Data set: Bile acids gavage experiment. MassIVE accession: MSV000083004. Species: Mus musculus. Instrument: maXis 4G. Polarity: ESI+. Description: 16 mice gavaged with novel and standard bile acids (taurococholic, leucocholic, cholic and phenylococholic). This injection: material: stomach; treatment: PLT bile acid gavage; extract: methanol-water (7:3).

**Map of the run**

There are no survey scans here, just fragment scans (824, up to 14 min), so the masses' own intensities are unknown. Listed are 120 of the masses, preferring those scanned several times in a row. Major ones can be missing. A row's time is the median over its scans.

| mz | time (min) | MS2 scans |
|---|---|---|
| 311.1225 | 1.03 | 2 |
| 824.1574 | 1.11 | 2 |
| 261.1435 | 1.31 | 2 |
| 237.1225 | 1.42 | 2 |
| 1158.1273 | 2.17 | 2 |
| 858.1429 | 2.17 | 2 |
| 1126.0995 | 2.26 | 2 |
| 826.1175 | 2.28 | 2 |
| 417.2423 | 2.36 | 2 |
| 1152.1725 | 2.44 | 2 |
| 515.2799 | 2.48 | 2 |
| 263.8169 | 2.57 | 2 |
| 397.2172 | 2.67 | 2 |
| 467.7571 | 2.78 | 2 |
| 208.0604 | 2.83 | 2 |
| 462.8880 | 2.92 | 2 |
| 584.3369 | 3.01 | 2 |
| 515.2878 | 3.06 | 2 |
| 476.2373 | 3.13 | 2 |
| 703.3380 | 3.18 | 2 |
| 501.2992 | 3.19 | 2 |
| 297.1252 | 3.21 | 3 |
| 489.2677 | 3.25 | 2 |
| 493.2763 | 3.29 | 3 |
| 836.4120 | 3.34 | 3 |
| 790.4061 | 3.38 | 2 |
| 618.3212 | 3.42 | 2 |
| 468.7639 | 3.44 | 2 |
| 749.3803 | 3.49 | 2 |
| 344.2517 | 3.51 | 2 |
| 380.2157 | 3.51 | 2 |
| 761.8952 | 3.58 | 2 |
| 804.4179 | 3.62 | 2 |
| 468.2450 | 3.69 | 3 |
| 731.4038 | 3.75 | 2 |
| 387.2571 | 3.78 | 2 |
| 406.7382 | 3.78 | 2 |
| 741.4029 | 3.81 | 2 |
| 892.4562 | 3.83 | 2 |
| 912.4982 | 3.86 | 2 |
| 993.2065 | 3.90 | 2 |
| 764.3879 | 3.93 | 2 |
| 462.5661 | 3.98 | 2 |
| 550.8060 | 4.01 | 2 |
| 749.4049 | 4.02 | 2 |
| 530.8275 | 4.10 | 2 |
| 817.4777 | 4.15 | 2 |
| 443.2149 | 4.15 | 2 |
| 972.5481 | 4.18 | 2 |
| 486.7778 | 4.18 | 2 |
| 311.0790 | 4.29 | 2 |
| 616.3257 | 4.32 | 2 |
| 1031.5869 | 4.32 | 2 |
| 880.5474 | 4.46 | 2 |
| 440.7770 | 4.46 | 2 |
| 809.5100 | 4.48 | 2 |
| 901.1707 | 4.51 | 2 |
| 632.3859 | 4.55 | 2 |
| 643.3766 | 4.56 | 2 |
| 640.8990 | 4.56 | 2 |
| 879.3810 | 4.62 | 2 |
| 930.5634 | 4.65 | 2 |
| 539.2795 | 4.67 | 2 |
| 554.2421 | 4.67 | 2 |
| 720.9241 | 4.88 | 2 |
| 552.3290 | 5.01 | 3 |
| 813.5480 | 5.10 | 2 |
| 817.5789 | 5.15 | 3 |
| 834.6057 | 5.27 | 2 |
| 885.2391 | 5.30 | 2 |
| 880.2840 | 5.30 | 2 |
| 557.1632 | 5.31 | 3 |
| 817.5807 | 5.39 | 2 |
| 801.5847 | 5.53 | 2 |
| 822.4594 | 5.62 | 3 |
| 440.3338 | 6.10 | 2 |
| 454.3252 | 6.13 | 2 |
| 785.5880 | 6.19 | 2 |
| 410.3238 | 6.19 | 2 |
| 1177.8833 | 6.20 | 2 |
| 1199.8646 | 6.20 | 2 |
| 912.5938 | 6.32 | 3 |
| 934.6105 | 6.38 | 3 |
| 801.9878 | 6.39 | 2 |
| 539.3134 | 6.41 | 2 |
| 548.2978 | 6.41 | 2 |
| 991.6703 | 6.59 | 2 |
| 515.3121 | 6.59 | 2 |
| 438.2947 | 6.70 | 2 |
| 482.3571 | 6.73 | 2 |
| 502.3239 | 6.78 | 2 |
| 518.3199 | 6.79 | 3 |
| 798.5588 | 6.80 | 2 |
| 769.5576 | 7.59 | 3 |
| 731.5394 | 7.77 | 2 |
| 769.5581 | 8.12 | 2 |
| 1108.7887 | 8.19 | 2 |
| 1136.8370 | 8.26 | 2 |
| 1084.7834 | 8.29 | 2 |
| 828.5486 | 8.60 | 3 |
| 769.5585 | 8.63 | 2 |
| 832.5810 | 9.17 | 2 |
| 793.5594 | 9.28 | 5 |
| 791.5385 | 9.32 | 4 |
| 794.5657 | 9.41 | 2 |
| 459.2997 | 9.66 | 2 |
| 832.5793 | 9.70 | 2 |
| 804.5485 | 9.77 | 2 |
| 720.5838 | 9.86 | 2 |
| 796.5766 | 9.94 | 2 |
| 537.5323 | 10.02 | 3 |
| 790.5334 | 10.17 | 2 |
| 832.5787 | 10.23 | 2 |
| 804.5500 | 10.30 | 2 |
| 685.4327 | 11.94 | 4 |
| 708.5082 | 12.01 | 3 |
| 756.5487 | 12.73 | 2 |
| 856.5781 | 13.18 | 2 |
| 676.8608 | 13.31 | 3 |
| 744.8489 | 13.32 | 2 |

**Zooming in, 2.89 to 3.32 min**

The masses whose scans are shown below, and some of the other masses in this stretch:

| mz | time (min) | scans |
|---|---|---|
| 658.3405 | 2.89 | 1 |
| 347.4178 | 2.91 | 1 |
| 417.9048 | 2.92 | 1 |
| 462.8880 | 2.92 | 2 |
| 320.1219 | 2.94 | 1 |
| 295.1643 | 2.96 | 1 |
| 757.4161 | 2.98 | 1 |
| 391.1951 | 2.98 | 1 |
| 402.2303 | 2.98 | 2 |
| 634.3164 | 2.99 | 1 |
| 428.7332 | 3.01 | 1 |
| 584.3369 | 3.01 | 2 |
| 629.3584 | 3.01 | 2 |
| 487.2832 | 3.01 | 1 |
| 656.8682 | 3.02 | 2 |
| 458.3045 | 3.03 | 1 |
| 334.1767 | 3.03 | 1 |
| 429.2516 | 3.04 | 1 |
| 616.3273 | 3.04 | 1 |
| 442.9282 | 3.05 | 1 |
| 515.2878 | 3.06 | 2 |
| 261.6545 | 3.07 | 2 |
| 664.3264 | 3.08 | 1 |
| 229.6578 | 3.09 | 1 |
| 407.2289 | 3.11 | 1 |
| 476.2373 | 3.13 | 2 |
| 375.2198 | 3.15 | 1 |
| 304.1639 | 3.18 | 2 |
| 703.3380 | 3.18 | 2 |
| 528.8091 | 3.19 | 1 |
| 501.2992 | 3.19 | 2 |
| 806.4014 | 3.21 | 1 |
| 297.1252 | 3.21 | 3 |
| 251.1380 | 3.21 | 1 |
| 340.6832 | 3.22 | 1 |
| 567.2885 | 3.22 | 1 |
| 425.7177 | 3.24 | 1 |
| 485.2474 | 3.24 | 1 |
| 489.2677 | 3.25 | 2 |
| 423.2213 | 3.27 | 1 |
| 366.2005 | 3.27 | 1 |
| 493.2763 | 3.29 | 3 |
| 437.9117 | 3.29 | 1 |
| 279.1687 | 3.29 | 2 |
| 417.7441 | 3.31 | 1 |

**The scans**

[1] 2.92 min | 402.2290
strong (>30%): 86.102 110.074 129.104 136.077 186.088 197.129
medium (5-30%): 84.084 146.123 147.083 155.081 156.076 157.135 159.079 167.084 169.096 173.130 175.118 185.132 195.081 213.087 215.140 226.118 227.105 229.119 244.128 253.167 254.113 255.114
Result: By mass alone: 157.135 C8H17N2O+, 156.076 C6H10N3O2+, 136.077 C8H10NO+.

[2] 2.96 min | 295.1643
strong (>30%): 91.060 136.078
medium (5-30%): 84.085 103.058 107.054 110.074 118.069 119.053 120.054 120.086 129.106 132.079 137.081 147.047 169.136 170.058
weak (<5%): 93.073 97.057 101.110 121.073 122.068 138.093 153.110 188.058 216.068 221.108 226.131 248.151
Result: Composition C15H23N2O4+; not identified further. A better scan would help confirm this. Much of the strong signal is not assigned to this ion.

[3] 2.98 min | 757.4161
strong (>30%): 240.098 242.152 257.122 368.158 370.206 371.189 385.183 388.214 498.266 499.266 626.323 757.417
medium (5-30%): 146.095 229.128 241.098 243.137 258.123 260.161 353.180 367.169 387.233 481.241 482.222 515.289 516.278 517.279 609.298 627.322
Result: Candidate ion formulas, none certain: C36H61N4O13+, score 0.09.

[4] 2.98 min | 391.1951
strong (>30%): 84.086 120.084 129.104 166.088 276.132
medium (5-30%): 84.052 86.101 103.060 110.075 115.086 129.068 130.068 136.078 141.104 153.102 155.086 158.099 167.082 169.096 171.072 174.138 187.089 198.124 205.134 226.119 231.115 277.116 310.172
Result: Best ion formula, uncertain: C19H27N4O5+. Much of the strong signal is not assigned to this ion.

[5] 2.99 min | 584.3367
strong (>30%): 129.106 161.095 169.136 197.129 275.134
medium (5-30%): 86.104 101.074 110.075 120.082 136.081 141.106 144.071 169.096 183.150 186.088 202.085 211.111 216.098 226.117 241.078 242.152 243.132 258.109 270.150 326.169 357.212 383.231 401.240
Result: Likely formula C26H45N7O8 ([M+H]+, ion C26H46N7O8+). Class: Polypeptides. A better scan would help confirm this.
Fragment ions:
  161.095 = C9H11N3+•
  169.096 = C6H11N5O+•
  183.150 = C10H19N2O+
  186.088 = C7H12N3O3+
  197.129 = C10H17N2O2+
  211.111 = C15H15O+
  216.098 = C8H14N3O4+
  241.078 = C5H13N4O7+
  243.132 = C9H17N5O3+•
  270.150 = C17H20NO2+
  275.134 = C8H17N7O4+•
  401.240 = C18H33N4O6+

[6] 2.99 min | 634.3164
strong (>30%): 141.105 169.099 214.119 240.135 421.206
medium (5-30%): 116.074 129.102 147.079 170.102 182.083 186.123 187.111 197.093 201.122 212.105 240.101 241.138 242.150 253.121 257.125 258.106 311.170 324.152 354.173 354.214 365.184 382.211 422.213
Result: Best ion formula, uncertain: C27H45N7NaO9+. This ion alone may not settle the call.
Fragment ions:
  129.102 = C6H13N2O+
  182.083 = C12H10N2+•
  186.123 = C8H16N3O2+
  187.111 = C11H13N3+•
  201.122 = C7H18N2NaO3+
  212.105 = C12H15NNaO+
  214.119 = C9H16N3O3+
  240.135 = C11H18N3O3+
  242.150 = C11H20N3O3+

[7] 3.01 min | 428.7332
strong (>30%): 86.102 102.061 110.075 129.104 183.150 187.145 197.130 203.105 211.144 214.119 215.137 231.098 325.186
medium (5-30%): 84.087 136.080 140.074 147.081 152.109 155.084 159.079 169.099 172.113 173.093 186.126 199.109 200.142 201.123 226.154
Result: By mass alone: 172.113 C12H14N+.

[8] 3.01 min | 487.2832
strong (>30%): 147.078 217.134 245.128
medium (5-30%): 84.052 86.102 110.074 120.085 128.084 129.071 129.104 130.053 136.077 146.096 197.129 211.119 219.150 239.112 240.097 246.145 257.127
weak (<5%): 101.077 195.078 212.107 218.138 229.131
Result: By mass alone: 146.096 C10H12N+, 136.077 C8H10NO+, 129.071 C10H9+.

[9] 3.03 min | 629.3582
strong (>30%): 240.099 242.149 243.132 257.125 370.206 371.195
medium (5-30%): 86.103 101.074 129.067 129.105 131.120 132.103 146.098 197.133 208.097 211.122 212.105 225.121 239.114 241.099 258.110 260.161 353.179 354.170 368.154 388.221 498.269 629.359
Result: Likely formula C27H48N8O9 ([M+H]+, ion C27H49N8O9+).
Fragment ions:
  132.103 = C6H14NO2+
  197.133 = C15H17+
  208.097 = C11H14NO3+
  212.105 = C11H16O4+•
  260.161 = C11H22N3O4+
  353.179 = C11H25N6O7+
  354.170 = C18H26O7+•
  368.154 = C10H22N7O8+
  371.195 = C18H29NO7+•
  388.221 = C16H30N5O6+
  629.359 = C27H49N8O9+ precursor

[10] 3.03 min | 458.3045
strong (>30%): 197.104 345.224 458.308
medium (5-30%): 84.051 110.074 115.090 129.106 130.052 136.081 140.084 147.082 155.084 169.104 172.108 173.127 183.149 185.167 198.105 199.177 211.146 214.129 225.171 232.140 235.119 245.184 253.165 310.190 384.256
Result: Best ion formula, uncertain: C20H40N7O5+. A better scan would help confirm this.
Fragment ions:
  172.108 = C7H14N3O2+
  183.149 = C10H19N2O+
  197.104 = C8H13N4O2+
  225.171 = C11H21N4O+
  232.140 = C8H18N5O3+
  235.119 = C11H15N4O2+
  253.165 = C12H21N4O2+
  345.224 = C14H29N6O4+
  458.308 = C20H40N7O5+ precursor

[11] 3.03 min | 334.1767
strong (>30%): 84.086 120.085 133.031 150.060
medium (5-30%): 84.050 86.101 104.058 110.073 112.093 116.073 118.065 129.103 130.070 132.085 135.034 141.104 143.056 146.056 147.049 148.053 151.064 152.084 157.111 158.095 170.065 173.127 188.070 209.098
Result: Best ion formula, uncertain: C14H28N3O4S+. A better scan would help confirm this.
Possible structures for C14H27N3O4S [M+H]+ (probability):
  Ile-Ala-Met, CCC(C)C(N)C(=O)NC(C)C(=O)NC(CCSC)C(=O)O, p=0.15
  Ala-Ile-Met, CCC(C)C(NC(=O)C(C)N)C(=O)NC(CCSC)C(=O)O, p=0.15
  Leu-Ala-Met, CSCCC(NC(=O)C(C)NC(=O)C(N)CC(C)C)C(=O)O, p=0.06
  not listed, p=0.64
Fragment ions:
  118.065 = C8H8N+
  120.085 = C5H14NS+
  129.103 = C6H13N2O+
  130.070 = C6H12NS+
  132.085 = C6H14NS+
  133.031 = C5H9O2S+
  146.056 = C4H8N3O3+
  152.084 = C4H14N3OS+

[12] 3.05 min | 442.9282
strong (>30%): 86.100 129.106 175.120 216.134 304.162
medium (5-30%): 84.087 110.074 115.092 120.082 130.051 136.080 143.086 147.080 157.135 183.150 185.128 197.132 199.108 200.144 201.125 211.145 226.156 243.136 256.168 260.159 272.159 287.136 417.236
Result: By mass alone: 143.086 C11H11+, 120.082 C8H10N+.

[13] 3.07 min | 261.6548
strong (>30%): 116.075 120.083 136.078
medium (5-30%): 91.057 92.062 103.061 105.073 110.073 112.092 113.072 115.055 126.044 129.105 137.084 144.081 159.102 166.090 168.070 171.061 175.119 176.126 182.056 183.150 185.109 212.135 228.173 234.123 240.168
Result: Not annotated.

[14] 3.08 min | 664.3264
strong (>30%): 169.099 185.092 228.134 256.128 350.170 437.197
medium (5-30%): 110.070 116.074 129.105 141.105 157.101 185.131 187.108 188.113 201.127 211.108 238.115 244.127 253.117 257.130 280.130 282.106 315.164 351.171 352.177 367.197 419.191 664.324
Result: Likely formula C30H45N7O10 ([M+H]+, ion C30H46N7O10+). Class: Polypeptides.
Fragment ions:
  157.101 = C12H13+
  185.092 = C8H13N2O3+
  187.108 = C8H15N2O3+
  211.108 = C10H15N2O3+
  228.134 = C10H18N3O3+
  238.115 = C6H16N5O5+
  282.106 = C7H16N5O7+
  664.324 = C30H46N7O10+ precursor

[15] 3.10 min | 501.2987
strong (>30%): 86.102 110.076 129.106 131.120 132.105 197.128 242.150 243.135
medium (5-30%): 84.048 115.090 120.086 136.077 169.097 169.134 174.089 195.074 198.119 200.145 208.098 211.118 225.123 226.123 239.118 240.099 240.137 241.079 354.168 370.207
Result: Best ion formula, uncertain: C22H41N6O7+. A better scan would help confirm this.
Fragment ions:
  136.077 = C8H10NO+
  169.097 = C8H13N2O2+
  169.134 = C9H17N2O+
  200.145 = C14H18N+
  208.098 = C11H14NO3+
  211.118 = C8H19O6+
  225.123 = C11H17N2O3+
  226.123 = C15H16NO+
  239.118 = C15H15N2O+
  240.099 = C10H14N3O4+
  241.079 = C5H13N4O7+
  242.150 = C11H20N3O3+
  370.207 = C16H28N5O5+

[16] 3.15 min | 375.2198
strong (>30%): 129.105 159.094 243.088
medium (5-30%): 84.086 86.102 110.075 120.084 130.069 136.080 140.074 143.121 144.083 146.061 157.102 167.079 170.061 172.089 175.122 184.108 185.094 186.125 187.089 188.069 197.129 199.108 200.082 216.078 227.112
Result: By mass alone: 157.102 C12H13+.

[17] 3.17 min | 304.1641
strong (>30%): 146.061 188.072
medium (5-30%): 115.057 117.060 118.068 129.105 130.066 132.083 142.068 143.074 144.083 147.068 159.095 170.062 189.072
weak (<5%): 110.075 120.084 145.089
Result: Composition C16H22N3O3+; not identified further. A better scan would help confirm this.

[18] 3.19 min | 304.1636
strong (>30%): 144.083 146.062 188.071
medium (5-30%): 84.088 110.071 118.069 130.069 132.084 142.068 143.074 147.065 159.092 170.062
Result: Composition C16H22N3O3+; not identified further. A better scan would help confirm this. Much of the strong signal is not assigned to this ion.

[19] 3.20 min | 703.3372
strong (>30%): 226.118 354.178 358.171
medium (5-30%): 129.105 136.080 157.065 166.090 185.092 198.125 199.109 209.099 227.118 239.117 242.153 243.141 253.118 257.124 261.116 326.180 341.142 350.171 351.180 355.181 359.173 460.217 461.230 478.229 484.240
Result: Likely formula C32H46N8O10 ([M+H]+, ion C32H47N8O10+).
Possible structures for C32H46N8O10 [M+H]+ (probability):
  NC(=O)CCC(NC(=O)C1CCCN1)C(=O)NC(CCC(N)=O)C(=O)N1CCCC1C(=O)NC(CO)C(=O)NC(Cc1ccccc1)C(=O)O (in silico), p=0.13
  not listed, p=0.87
Fragment ions:
  157.065 = C11H9O+
  185.092 = C8H13N2O3+
  198.125 = C9H16N3O2+
  199.109 = C9H15N2O3+
  227.118 = C14H15N2O+
  253.118 = C12H17N2O4+
  341.142 = C9H21N6O8+
  484.240 = C21H34N5O8+

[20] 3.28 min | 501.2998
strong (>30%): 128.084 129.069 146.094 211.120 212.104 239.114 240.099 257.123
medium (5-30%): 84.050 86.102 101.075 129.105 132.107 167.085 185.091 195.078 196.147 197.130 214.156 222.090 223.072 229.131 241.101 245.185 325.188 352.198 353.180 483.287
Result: Likely formula C22H40N6O7 ([M+H]+, ion C22H41N6O7+). Class: Polypeptides.
Fragment ions:
  185.091 = C6H11N5O2+•
  195.078 = C9H11N2O3+
  197.130 = C10H17N2O2+
  211.120 = C9H15N4O2+
  212.104 = C9H14N3O3+
  214.156 = C10H20N3O2+
  223.072 = C10H11N2O4+
  229.131 = C9H17N4O3+
  240.099 = C10H14N3O4+
  325.188 = C15H25N4O4+
  352.198 = C16H26N5O4+
  353.180 = C11H25N6O7+

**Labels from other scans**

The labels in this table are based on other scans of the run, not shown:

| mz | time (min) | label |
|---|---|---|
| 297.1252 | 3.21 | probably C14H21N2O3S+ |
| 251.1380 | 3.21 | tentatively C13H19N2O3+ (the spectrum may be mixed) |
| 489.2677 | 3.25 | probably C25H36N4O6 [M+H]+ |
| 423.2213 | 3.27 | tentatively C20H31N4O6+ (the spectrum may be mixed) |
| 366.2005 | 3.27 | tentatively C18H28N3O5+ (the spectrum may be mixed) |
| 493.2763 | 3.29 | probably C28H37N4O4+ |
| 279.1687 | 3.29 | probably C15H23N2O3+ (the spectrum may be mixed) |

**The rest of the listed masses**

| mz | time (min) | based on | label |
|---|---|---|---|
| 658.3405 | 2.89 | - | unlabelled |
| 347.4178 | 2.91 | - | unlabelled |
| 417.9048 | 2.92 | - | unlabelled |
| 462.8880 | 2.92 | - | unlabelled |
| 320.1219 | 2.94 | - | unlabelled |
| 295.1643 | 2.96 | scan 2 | probably C15H23N2O4+ (the spectrum may be mixed) |
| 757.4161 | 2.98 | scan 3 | unlabelled |
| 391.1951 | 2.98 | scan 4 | tentatively C19H27N4O5+ (the spectrum may be mixed) |
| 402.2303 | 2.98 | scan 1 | unlabelled |
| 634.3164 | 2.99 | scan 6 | tentatively C27H45N7NaO9+ |
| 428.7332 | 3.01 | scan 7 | unlabelled |
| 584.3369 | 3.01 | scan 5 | probably C26H45N7O8 [M+H]+ |
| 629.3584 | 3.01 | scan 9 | probably C27H48N8O9 [M+H]+ |
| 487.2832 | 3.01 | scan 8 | unlabelled |
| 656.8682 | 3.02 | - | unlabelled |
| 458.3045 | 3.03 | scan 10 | tentatively C20H40N7O5+ |
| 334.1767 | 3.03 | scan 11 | tentatively C14H28N3O4S+ |
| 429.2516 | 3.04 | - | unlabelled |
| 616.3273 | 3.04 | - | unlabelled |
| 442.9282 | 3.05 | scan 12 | unlabelled |
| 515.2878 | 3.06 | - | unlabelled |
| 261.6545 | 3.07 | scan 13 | unlabelled |
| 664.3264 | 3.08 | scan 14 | probably C30H45N7O10 [M+H]+ |
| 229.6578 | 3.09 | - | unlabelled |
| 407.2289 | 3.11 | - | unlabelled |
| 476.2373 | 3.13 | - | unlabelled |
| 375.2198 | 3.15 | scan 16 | unlabelled |
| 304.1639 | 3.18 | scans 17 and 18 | probably C16H22N3O3+ |
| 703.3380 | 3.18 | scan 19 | probably C32H46N8O10 [M+H]+ |
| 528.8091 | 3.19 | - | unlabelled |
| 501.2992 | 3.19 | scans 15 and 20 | probably C22H40N6O7 [M+H]+ |
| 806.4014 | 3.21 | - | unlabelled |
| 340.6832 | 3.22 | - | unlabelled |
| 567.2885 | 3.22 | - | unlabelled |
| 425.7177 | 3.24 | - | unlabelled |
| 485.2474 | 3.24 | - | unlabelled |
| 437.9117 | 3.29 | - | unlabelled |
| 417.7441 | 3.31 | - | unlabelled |